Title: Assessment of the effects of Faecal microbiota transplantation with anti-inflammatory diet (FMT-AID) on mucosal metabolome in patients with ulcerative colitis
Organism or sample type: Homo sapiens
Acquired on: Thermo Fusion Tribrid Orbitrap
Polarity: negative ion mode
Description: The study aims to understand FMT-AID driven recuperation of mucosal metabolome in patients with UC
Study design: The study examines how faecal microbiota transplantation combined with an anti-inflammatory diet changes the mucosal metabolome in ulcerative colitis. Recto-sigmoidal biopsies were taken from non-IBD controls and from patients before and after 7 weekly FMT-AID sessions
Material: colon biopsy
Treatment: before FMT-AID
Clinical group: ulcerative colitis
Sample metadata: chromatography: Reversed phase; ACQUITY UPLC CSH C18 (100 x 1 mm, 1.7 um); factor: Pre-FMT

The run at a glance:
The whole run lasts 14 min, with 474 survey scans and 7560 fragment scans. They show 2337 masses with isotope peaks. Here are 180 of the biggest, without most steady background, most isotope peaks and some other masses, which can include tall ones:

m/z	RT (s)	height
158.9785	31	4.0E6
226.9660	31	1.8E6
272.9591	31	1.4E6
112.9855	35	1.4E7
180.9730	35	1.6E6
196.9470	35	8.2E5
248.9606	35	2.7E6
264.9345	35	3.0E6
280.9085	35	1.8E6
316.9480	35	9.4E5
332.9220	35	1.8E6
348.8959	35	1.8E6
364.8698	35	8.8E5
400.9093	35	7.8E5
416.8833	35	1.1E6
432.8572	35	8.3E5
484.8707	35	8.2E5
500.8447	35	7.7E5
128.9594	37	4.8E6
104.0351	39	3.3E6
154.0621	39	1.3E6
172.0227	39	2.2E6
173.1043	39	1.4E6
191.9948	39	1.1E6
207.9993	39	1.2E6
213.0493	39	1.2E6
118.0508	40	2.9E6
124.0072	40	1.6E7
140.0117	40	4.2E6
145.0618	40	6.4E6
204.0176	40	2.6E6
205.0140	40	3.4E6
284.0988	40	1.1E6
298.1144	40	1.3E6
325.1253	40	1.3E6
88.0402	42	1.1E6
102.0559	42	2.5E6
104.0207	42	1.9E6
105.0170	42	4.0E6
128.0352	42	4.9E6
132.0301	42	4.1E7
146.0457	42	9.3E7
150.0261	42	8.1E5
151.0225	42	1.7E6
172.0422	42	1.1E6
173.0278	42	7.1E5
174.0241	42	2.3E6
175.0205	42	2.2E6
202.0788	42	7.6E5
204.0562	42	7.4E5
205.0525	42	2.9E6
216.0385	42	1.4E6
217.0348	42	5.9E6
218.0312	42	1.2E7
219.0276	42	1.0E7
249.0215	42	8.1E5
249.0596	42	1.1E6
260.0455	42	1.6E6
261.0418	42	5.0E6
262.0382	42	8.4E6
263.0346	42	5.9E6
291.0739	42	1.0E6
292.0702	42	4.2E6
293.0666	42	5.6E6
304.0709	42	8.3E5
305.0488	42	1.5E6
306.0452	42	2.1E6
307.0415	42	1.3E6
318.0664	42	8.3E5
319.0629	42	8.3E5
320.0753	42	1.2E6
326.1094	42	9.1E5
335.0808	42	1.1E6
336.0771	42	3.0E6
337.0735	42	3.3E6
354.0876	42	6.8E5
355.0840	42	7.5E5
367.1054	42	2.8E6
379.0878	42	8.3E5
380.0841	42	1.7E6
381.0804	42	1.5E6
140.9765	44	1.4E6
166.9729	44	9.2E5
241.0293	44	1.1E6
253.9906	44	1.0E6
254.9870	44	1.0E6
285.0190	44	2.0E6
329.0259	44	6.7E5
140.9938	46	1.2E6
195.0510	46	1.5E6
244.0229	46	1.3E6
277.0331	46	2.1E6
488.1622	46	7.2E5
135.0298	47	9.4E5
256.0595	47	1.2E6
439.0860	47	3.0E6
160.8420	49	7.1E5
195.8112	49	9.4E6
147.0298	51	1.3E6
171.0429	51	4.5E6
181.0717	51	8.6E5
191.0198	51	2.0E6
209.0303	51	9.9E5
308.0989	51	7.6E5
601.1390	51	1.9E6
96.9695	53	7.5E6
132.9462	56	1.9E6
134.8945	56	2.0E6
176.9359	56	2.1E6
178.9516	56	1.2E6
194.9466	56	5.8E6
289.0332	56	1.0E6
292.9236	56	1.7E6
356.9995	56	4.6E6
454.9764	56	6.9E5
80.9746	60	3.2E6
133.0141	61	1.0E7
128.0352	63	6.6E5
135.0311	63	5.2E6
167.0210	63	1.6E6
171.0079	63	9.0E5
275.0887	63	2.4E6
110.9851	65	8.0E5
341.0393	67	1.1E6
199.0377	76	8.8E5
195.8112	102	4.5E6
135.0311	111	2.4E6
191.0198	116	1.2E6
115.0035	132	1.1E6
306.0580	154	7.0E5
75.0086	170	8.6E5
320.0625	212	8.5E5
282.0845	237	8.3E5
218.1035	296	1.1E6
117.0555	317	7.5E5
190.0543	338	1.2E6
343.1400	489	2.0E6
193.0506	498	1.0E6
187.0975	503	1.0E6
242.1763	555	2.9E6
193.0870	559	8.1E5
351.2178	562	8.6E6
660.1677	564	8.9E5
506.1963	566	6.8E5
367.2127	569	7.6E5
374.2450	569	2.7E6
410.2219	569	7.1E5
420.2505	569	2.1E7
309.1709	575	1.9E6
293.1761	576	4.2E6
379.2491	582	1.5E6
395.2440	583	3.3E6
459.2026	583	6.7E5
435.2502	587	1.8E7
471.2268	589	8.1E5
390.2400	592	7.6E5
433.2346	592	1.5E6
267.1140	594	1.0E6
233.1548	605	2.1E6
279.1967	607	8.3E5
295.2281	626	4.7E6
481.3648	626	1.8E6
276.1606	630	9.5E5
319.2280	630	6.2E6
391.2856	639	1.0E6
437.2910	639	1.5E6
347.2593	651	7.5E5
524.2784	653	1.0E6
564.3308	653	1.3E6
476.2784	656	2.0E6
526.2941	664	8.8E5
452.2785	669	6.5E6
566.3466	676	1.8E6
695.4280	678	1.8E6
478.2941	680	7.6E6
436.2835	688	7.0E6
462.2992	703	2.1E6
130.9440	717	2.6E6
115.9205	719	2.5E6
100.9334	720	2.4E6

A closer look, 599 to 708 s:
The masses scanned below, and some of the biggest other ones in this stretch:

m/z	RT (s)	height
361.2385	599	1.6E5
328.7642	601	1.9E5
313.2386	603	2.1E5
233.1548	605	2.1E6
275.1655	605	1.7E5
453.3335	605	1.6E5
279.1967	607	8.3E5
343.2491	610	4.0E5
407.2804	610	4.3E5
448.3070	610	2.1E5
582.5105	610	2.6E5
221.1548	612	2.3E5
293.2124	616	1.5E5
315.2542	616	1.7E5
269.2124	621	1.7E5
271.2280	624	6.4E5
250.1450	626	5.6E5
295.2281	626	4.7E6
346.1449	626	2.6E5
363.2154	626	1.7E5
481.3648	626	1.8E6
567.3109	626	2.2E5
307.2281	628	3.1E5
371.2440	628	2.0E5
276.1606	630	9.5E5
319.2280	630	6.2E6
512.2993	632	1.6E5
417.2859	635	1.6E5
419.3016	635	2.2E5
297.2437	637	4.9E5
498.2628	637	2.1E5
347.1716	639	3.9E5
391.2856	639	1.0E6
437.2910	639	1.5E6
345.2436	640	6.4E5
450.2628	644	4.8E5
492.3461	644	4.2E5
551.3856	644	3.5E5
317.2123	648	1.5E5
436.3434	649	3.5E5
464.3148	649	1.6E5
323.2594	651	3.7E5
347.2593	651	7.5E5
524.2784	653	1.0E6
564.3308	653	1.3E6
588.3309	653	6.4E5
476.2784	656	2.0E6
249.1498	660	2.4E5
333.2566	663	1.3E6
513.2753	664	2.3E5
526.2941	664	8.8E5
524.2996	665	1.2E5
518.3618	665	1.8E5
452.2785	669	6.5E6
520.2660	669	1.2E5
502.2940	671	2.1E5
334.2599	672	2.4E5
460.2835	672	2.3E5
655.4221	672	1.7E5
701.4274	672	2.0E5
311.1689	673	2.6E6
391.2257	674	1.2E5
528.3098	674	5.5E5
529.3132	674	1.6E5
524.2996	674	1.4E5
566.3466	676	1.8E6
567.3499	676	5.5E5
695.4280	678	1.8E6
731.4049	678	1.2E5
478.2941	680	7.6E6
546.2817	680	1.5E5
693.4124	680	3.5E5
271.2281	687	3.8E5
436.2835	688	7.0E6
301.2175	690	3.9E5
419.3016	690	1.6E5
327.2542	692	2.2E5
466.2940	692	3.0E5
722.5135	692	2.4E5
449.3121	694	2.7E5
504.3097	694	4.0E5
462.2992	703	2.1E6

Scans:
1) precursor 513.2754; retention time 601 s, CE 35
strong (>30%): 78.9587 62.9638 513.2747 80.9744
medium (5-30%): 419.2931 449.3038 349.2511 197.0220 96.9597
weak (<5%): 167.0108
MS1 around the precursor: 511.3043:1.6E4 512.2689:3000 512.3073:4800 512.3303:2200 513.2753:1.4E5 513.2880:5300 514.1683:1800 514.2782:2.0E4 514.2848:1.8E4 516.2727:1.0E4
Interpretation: Ranked ion formulas (unconfirmed): C23H47O8P2- 0.86.

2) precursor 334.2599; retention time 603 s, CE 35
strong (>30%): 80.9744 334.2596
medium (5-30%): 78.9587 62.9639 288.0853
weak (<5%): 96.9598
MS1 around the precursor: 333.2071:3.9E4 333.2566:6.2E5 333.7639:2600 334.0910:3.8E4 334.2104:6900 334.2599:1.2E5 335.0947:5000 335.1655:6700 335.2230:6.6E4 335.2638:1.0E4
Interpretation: Ion C18H38O3P-, likely [M-H]- of C18H39O3P; structure open. What was isolated is the M+1 isotope of that ion. Estimated probability 0.88.

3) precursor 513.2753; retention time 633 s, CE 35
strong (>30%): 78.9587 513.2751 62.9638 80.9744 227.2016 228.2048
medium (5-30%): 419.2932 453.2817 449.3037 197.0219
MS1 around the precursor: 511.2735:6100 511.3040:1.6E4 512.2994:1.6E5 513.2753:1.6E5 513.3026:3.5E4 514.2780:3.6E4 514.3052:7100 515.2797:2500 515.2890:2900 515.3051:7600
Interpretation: Formula only (level 4): ion C23H47O8P2-; adduct uncertain.

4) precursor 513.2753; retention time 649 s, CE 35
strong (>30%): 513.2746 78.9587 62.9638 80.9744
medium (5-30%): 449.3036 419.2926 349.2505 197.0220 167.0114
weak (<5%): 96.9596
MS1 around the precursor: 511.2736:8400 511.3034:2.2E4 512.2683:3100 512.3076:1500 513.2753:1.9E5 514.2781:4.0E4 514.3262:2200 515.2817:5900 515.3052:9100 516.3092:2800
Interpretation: Level 4: C23H47O8P2-.

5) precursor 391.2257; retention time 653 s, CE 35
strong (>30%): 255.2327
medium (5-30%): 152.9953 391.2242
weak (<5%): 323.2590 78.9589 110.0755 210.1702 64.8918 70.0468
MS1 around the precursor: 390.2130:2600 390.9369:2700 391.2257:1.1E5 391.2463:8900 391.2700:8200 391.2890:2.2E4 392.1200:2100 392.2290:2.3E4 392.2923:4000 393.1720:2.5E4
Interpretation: Ion C19H36O6P-, likely [M-H]- of C19H37O6P; structure open. Estimated probability 0.76.
Ranked candidates for C19H37O6P [M-H]-:
  22% CPA(16:0/0:0), CCCCCCCCCCCCCCCC(=O)OCC1COP(=O)(O)O1
  78% not listed

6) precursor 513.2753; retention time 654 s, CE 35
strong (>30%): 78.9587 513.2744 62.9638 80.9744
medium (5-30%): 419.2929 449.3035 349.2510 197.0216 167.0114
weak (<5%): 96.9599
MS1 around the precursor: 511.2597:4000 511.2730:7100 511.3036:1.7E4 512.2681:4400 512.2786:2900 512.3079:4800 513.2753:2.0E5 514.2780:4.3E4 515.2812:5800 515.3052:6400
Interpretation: The ion is best explained as C23H47O8P2-.

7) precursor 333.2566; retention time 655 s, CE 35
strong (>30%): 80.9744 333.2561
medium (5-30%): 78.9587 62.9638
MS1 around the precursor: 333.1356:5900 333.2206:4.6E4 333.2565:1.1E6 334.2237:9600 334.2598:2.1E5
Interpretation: Fragment formulas: 80.9744 H2O3P-, 78.9587 O3P-. Ion C18H38O3P-, likely [M-H]- of C18H39O3P; structure open. Estimated probability 0.95.
Ranked candidates for C18H39O3P [M-H]-:
  29% CCCCCCCCCCCCCCCCCCO[PH](=O)O
  3% octadecan-3-yl dihydrogen phosphite, CCCCCCCCCCCCCCCC(CC)OP(O)O
  3% CC(C)CCCCCCCCCCCCCCCOP(O)O (in silico)
  65% not listed

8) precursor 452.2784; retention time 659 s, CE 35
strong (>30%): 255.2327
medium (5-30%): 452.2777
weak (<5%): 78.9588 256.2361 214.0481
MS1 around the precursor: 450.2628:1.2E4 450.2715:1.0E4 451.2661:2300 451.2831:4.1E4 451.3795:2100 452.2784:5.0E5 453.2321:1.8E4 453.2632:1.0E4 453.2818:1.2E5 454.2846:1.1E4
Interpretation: lysophosphatidylethanolamine; LPE 16:0; C21H44NO7P; [M-H]-.

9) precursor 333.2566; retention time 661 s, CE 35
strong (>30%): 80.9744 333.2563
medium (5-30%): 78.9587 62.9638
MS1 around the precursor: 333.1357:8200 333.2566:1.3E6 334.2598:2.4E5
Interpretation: Ion C18H38O3P-, likely [M-H]- of C18H39O3P; structure open. Estimated probability 0.95.
Ranked candidates for C18H39O3P [M-H]-:
  29% CCCCCCCCCCCCCCCCCCO[PH](=O)O
  3% octadecan-3-yl dihydrogen phosphite, CCCCCCCCCCCCCCCC(CC)OP(O)O
  3% CC(C)CCCCCCCCCCCCCCCOP(O)O (in silico)
  65% not listed

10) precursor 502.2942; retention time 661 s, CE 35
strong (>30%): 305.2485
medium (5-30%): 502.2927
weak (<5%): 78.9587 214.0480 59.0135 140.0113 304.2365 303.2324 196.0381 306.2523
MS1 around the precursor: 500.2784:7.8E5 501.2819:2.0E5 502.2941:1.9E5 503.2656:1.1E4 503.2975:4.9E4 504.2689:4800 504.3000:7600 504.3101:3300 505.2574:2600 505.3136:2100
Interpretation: Level 3: LPE 20:3 | C25H46NO7P | [M-H]-.

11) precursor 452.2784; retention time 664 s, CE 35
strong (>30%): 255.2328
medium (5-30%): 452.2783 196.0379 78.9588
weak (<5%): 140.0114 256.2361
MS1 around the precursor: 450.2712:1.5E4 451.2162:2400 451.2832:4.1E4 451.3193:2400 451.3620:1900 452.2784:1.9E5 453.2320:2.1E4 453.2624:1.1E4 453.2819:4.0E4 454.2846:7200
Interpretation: Level 3: LPE 16:0 | C21H44NO7P | [M-H]-. Branching and the place of the chain on the backbone are not determined.

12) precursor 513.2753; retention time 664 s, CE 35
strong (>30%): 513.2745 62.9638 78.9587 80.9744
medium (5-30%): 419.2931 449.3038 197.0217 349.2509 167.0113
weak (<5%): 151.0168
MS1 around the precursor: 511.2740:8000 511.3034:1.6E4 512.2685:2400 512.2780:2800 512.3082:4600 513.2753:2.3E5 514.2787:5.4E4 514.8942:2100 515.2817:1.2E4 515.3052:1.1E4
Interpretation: Assigned product ions: 419.2931 C22H44O5P-, 80.9744 H2O3P-, 78.9587 O3P-. Formula only (level 4): ion C23H47O8P2-; adduct uncertain.

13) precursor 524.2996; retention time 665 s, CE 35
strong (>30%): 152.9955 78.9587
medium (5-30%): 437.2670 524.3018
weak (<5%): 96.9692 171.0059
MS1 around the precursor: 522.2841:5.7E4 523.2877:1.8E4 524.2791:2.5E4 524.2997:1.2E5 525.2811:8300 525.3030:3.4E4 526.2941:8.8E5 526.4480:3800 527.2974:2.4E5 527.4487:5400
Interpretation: LPS 18:0, C24H48NO9P, [M-H]- (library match). Branching and the place of the chain on the backbone are not determined.

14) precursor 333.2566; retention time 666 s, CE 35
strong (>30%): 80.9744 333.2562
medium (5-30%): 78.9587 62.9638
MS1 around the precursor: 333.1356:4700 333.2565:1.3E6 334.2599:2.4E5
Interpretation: Ion C18H38O3P-, likely [M-H]- of C18H39O3P; structure open. Estimated probability 0.95.
Ranked candidates for C18H39O3P [M-H]-:
  29% CCCCCCCCCCCCCCCCCCO[PH](=O)O
  3% octadecan-3-yl dihydrogen phosphite, CCCCCCCCCCCCCCCC(CC)OP(O)O
  3% CC(C)CCCCCCCCCCCCCCCOP(O)O (in silico)
  65% not listed

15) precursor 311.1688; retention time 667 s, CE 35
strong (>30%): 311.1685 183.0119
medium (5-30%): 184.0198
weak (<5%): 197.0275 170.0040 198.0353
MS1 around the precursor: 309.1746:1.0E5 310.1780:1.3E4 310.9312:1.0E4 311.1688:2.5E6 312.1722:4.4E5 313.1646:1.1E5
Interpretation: Ion C17H27O3S-, likely [M-H]- of C17H28O3S; structure open. Estimated probability 0.99. Class: Benzene and substituted derivatives.
Ranked candidates for C17H28O3S [M-H]-:
  13% 4-undecan-3-ylbenzenesulfonic acid, CCCCCCCCC(CC)c1ccc(S(=O)(=O)O)cc1
  11% 4-undecan-6-ylbenzenesulfonic acid, CCCCCC(CCCCC)c1ccc(S(=O)(=O)O)cc1
  7% C11-LAS, CCCCCCC(CCCC)c1ccc(S(=O)(=O)O)cc1
  7% 4-undecan-2-ylbenzenesulfonic acid, CCCCCCCCCC(C)c1ccc(S(=O)(=O)O)cc1
  62% not listed

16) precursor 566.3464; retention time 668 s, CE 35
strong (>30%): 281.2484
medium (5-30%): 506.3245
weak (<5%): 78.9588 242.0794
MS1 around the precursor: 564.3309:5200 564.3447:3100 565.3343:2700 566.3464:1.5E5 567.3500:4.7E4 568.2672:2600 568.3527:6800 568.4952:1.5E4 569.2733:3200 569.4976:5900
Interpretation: Fragments: 506.3245 C25H49NO7P-, 281.2484 C18H33O2-. Fragments are those of a lysophosphatidylcholine. Mass fits LPC 18:1, C26H52NO7P, as [M+HCOO]-.

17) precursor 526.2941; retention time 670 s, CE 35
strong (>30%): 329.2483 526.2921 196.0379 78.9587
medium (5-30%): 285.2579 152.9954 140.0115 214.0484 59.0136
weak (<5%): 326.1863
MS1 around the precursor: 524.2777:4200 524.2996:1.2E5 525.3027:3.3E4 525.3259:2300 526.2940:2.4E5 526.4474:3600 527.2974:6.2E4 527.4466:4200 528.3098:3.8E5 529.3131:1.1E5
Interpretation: Assigned ions: 329.2483 C22H33O2-, 196.0379 C5H11NO5P-, 78.9587 O3P-. LPE 22:5, C27H46NO7P, [M-H]-; lysophosphatidylethanolamine by its class-specific fragments.

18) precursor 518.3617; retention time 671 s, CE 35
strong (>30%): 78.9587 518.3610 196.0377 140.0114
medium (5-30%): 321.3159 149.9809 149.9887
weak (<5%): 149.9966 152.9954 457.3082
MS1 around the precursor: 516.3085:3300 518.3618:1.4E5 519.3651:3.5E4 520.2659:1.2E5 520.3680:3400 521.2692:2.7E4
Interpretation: Composition C27H53NO6P-; not identified further. Estimated probability 1.00. Class: Glycerophospholipids.

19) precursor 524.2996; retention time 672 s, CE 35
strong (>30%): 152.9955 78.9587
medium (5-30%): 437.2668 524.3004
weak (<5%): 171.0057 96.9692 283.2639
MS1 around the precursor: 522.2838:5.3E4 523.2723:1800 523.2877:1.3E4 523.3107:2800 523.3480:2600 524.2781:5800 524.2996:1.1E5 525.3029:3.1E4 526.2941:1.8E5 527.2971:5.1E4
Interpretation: Neutral losses: C3H5NO2 (a serine residue) to 437.2668. Diagnostic: 152.9955 glycerophosphate minus water, 78.9587 metaphosphate. Lipid LPS 18:0 (C24H48NO9P, [M-H]-), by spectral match.

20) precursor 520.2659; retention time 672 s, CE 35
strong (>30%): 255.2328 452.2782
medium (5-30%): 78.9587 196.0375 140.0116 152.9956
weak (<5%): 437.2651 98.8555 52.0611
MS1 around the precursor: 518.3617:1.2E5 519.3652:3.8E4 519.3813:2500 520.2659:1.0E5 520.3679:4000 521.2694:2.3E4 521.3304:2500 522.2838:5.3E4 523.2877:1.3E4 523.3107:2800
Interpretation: This mass peaks at the same time as that of scan 8, and the two masses fit one molecule, C21H44NO7P, as [M-H]- there and [M-H+HCOONa]- here. Likely the lipid LPE 16:0 (C21H44NO7P, [M-H+HCOONa]-). This ion alone may not settle the call. Estimated probability 0.72.

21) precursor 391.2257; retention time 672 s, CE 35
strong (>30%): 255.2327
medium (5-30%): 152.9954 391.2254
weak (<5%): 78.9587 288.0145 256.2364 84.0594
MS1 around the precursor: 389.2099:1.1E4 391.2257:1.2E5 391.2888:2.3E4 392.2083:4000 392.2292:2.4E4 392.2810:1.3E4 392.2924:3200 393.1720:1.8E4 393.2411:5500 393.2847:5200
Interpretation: [M-H]- of C19H37O6P; a weak lead is CPA(16:0/0:0), CCCCCCCCCCCCCCCC(=O)OCC1COP(=O)(O)O1 or something close to it. Estimated probability 0.62. Class: Glycerophospholipids.

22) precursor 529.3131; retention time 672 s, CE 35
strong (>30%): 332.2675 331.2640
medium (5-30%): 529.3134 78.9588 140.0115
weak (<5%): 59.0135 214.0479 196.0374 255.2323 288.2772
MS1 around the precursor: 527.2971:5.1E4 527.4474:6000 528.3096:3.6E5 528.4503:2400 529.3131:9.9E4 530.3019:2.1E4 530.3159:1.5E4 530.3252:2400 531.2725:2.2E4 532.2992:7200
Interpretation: Best ion formula, uncertain: C27H47NO7P-. What was isolated is the M+1 isotope of that ion.

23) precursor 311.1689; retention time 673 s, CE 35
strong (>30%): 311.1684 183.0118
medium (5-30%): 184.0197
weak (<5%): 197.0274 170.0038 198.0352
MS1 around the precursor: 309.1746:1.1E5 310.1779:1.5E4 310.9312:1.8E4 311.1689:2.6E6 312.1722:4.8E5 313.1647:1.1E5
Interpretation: Ion C17H27O3S-, likely [M-H]- of C17H28O3S; structure open. Estimated probability 0.99. Class: Benzene and substituted derivatives.
Ranked candidates for C17H28O3S [M-H]-:
  13% 4-undecan-3-ylbenzenesulfonic acid, CCCCCCCCC(CC)c1ccc(S(=O)(=O)O)cc1
  11% 4-undecan-6-ylbenzenesulfonic acid, CCCCCC(CCCCC)c1ccc(S(=O)(=O)O)cc1
  7% C11-LAS, CCCCCCC(CCCC)c1ccc(S(=O)(=O)O)cc1
  7% 4-undecan-2-ylbenzenesulfonic acid, CCCCCCCCCC(C)c1ccc(S(=O)(=O)O)cc1
  62% not listed

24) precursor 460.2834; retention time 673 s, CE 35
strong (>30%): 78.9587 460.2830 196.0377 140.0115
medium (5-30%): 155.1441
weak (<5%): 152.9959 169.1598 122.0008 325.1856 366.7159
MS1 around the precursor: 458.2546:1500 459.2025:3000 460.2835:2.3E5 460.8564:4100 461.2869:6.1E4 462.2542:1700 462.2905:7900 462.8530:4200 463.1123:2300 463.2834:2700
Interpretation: Assigned ions: 196.0377 C5H11NO5P-, 78.9587 O3P-. A weak lead: LPE O-18:3, C23H44NO6P, [M-H]-. Estimated probability 0.60.

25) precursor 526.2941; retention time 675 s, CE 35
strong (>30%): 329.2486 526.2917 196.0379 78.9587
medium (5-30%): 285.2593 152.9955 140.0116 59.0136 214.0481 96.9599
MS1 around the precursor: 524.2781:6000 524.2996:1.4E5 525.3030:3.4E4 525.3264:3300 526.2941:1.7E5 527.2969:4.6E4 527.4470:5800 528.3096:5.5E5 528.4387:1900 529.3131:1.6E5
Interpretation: Level 3: LPE 22:5 | C27H46NO7P | [M-H]-.

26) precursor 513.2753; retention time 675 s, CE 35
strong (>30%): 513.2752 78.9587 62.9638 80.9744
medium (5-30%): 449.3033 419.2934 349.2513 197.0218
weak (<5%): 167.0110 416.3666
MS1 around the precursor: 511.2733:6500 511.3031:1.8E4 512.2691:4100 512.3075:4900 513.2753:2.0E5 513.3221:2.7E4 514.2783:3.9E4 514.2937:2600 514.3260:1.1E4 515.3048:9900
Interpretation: Precursor ion composition C23H47O8P2-; no structure assigned.

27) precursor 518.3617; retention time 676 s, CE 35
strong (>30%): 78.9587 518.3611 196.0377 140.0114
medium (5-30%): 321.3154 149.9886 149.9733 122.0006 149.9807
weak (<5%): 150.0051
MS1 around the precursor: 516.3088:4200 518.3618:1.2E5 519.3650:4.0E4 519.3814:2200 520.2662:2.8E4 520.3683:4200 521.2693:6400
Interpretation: Fragments: 196.0377 C5H11NO5P-, 78.9587 O3P-. Composition C27H53NO6P-; not identified further. Estimated probability 1.00. Class: Glycerophospholipids.

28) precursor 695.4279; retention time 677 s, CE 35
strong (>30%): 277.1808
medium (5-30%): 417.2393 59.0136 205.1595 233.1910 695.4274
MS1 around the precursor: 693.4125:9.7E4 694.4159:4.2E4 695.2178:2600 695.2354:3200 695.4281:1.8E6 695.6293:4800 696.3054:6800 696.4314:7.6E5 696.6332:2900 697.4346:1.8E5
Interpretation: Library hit: Antioxidant 697; C40H60N2O8; [M-H]-; CC(C)(C)c1cc(CCC(=O)OCCNC(=O)C(=O)NCCOC(=O)CCc2cc(C(C)(C)C)c(O)c(C(C)(C)C)c2)cc(C(C)(C)C)c1O.

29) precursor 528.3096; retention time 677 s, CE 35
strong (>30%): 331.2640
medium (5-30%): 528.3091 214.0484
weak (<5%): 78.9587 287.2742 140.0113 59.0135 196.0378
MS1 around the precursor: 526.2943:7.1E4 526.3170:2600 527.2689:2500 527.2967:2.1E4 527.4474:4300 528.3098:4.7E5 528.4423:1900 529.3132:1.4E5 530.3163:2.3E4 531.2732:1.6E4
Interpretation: lysophosphatidylethanolamine; LPE 22:4; C27H48NO7P; [M-H]-.

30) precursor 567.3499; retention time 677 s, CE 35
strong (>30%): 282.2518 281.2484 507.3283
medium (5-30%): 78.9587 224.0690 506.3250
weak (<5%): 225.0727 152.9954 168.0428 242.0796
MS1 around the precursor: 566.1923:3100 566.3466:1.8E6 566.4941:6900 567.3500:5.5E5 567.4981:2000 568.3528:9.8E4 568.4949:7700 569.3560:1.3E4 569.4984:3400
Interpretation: Mass differences fit C2H4O2 to 507.3283. Composition C27H53NO9P-; not identified further. What was isolated is the M+1 isotope of that ion.

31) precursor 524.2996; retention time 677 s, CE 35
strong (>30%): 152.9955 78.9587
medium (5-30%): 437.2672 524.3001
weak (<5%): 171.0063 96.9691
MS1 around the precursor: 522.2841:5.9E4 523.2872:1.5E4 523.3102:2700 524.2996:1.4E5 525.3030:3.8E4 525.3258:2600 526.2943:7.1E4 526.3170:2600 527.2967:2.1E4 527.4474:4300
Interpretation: Composition C24H47NO9P-; not identified further. Estimated probability 1.00.

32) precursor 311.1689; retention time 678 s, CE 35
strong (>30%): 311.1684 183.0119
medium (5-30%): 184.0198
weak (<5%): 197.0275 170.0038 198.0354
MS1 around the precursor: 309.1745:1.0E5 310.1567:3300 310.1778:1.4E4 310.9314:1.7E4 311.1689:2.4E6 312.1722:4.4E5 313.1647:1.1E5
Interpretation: Fragment formulas: 197.0275 C9H9O3S-, 183.0119 C8H7O3S-. Ion C17H27O3S-, likely [M-H]- of C17H28O3S; structure open. Estimated probability 0.99. Class: Benzene and substituted derivatives.
Ranked candidates for C17H28O3S [M-H]-:
  13% 4-undecan-3-ylbenzenesulfonic acid, CCCCCCCCC(CC)c1ccc(S(=O)(=O)O)cc1
  11% 4-undecan-6-ylbenzenesulfonic acid, CCCCCC(CCCCC)c1ccc(S(=O)(=O)O)cc1
  7% C11-LAS, CCCCCCC(CCCC)c1ccc(S(=O)(=O)O)cc1
  7% 4-undecan-2-ylbenzenesulfonic acid, CCCCCCCCCC(C)c1ccc(S(=O)(=O)O)cc1
  62% not listed

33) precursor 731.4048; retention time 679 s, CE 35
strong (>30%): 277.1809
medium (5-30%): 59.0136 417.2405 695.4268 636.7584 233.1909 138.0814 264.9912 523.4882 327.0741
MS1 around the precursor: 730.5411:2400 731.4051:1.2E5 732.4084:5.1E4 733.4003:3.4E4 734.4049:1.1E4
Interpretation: Comes out with scan 28, and together they fit one molecule, C40H60N2O8, as [M-H]- there and [M+Cl]- here. Mass differences fit HCl to 695.4268. Fragments: 417.2405 C22H38ClO5-, 277.1809 C17H25O3-, 59.0136 C2H3O2-. Tentatively Antioxidant 697, CC(C)(C)c1cc(CCC(=O)OCCNC(=O)C(=O)NCCOC(=O)CCc2cc(C(C)(C)C)c(O)c(C(C)(C)C)c2)cc(C(C)(C)C)c1O (C40H60N2O8, [M+Cl]-). Estimated probability 0.68.
Ranked candidates for C40H60N2O8 [M+Cl]-:
  68% Antioxidant 697, CC(C)(C)c1cc(CCC(=O)OCCNC(=O)C(=O)NCCOC(=O)CCc2cc(C(C)(C)C)c(O)c(C(C)(C)C)c2)cc(C(C)(C)C)c1O
  32% not listed

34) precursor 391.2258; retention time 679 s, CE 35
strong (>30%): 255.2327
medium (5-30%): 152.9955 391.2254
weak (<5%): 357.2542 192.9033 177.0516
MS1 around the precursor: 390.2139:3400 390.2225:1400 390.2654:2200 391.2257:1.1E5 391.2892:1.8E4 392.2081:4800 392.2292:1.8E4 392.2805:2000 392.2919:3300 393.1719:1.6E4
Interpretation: Ion C19H36O6P-, likely [M-H]- of C19H37O6P; structure open. Estimated probability 0.74.
Ranked candidates for C19H37O6P [M-H]-:
  46% CPA(16:0/0:0), CCCCCCCCCCCCCCCC(=O)OCC1COP(=O)(O)O1
  54% not listed

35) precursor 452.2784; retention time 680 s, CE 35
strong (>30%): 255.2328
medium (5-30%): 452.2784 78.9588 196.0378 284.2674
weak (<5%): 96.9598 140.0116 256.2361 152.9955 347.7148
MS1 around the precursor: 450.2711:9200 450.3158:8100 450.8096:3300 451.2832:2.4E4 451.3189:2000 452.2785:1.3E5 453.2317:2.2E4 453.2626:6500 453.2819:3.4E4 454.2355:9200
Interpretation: LPE 16:0, C21H44NO7P, [M-H]-; lysophosphatidylethanolamine by its class-specific fragments.

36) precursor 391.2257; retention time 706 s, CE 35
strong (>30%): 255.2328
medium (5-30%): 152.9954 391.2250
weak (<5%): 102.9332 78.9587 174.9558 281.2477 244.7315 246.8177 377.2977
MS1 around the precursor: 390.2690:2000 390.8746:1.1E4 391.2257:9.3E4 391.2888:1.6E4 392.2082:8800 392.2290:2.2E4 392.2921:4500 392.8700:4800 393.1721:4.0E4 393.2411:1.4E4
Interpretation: Ion C19H36O6P-, likely [M-H]- of C19H37O6P; structure open. A better scan would help confirm this. Estimated probability 0.78.
Ranked candidates for C19H37O6P [M-H]-:
  35% CPA(16:0/0:0), CCCCCCCCCCCCCCCC(=O)OCC1COP(=O)(O)O1
  65% not listed

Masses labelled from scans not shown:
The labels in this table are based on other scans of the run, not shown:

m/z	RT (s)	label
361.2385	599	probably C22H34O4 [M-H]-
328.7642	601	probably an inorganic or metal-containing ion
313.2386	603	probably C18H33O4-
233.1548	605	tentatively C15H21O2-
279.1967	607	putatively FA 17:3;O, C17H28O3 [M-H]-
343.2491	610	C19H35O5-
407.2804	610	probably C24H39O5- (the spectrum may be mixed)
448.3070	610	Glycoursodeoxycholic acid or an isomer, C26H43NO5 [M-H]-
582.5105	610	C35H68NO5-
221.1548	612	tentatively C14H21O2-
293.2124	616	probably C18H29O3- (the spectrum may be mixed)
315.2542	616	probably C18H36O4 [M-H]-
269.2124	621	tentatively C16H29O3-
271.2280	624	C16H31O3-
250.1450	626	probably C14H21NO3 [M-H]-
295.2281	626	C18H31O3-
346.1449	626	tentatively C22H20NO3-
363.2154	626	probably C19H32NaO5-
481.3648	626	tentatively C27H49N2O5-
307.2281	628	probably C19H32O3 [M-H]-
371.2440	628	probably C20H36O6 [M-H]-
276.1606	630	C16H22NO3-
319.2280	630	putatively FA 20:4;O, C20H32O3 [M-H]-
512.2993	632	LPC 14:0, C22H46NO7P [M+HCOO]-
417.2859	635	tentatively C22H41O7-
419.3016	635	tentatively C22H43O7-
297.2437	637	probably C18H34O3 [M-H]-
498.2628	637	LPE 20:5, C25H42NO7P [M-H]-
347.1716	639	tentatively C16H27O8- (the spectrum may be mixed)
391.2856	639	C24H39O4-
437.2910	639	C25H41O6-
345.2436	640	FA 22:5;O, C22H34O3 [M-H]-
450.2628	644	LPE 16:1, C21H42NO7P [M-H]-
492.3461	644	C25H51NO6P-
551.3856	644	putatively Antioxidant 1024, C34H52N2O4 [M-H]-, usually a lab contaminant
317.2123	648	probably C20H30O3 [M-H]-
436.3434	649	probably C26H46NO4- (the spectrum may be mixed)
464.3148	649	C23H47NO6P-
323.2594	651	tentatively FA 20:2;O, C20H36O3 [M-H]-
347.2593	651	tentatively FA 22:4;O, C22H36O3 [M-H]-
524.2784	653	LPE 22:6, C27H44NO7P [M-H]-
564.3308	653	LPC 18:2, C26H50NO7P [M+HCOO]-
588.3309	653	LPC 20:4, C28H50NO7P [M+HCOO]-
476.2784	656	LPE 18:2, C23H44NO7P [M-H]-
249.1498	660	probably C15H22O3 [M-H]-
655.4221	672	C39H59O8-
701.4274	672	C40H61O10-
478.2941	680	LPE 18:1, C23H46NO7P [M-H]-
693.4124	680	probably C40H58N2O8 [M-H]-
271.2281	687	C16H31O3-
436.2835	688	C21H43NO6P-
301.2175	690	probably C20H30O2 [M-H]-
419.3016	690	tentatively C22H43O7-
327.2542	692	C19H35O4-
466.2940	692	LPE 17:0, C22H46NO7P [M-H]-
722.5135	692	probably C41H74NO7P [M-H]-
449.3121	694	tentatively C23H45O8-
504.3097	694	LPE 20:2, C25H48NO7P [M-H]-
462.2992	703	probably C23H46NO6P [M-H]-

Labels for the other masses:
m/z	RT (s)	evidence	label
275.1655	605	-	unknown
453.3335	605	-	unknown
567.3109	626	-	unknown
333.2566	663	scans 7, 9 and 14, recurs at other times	probably C18H39O3P [M-H]- (perhaps background, or a peak's tail)
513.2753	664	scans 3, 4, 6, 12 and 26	C23H47O8P2-
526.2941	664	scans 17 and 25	LPE 22:5, C27H46NO7P [M-H]-
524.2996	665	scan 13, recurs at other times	putatively LPS 18:0, C24H48NO9P [M-H]- (perhaps background, or a peak's tail)
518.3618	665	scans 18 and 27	C27H53NO6P-
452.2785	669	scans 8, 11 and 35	LPE 16:0, C21H44NO7P [M-H]-
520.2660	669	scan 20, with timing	probably [M-H+HCOONa]- of the molecule that gives 452.2785 (LPE 16:0)
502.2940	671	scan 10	LPE 20:3, C25H46NO7P [M-H]-
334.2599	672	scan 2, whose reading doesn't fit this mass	unknown
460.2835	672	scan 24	tentatively LPE O-18:3, C23H44NO6P [M-H]-
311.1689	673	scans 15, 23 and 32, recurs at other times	probably C17H28O3S [M-H]- (perhaps background, or a peak's tail)
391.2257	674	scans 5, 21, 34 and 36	tentatively CPA(16:0/0:0) or an isomer, C19H37O6P [M-H]-
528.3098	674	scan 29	LPE 22:4, C27H48NO7P [M-H]-
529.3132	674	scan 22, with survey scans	probably an isotope peak of 528.3098
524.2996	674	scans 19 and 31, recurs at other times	putatively LPS 18:0, C24H48NO9P [M-H]- (perhaps background, or a peak's tail)
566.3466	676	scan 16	LPC 18:1, C26H52NO7P [M+HCOO]-
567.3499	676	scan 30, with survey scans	probably an isotope peak of 566.3466
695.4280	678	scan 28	putatively Antioxidant 697, C40H60N2O8 [M-H]-, usually a lab contaminant
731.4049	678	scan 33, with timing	probably [M+Cl]- of the molecule that gives 695.4280 (putatively Antioxidant 697), usually a lab contaminant
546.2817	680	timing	probably [M-H+HCOONa]- of the molecule that gives 478.2941 (LPE 18:1)

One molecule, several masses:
- At 669 s, 2 masses probably come from one molecule, LPE 16:0 (C21H44NO7P): 452.2785 [M-H]- and 520.2660 [M-H+HCOONa]-.
- At 678 s, 2 masses probably come from one molecule, putatively Antioxidant 697 (C40H60N2O8), usually a lab contaminant: 695.4280 [M-H]- and 731.4049 [M+Cl]-.
- At 680 s, 2 masses probably come from one molecule, LPE 18:1 (C23H46NO7P): 478.2941 [M-H]- and 546.2817 [M-H+HCOONa]-.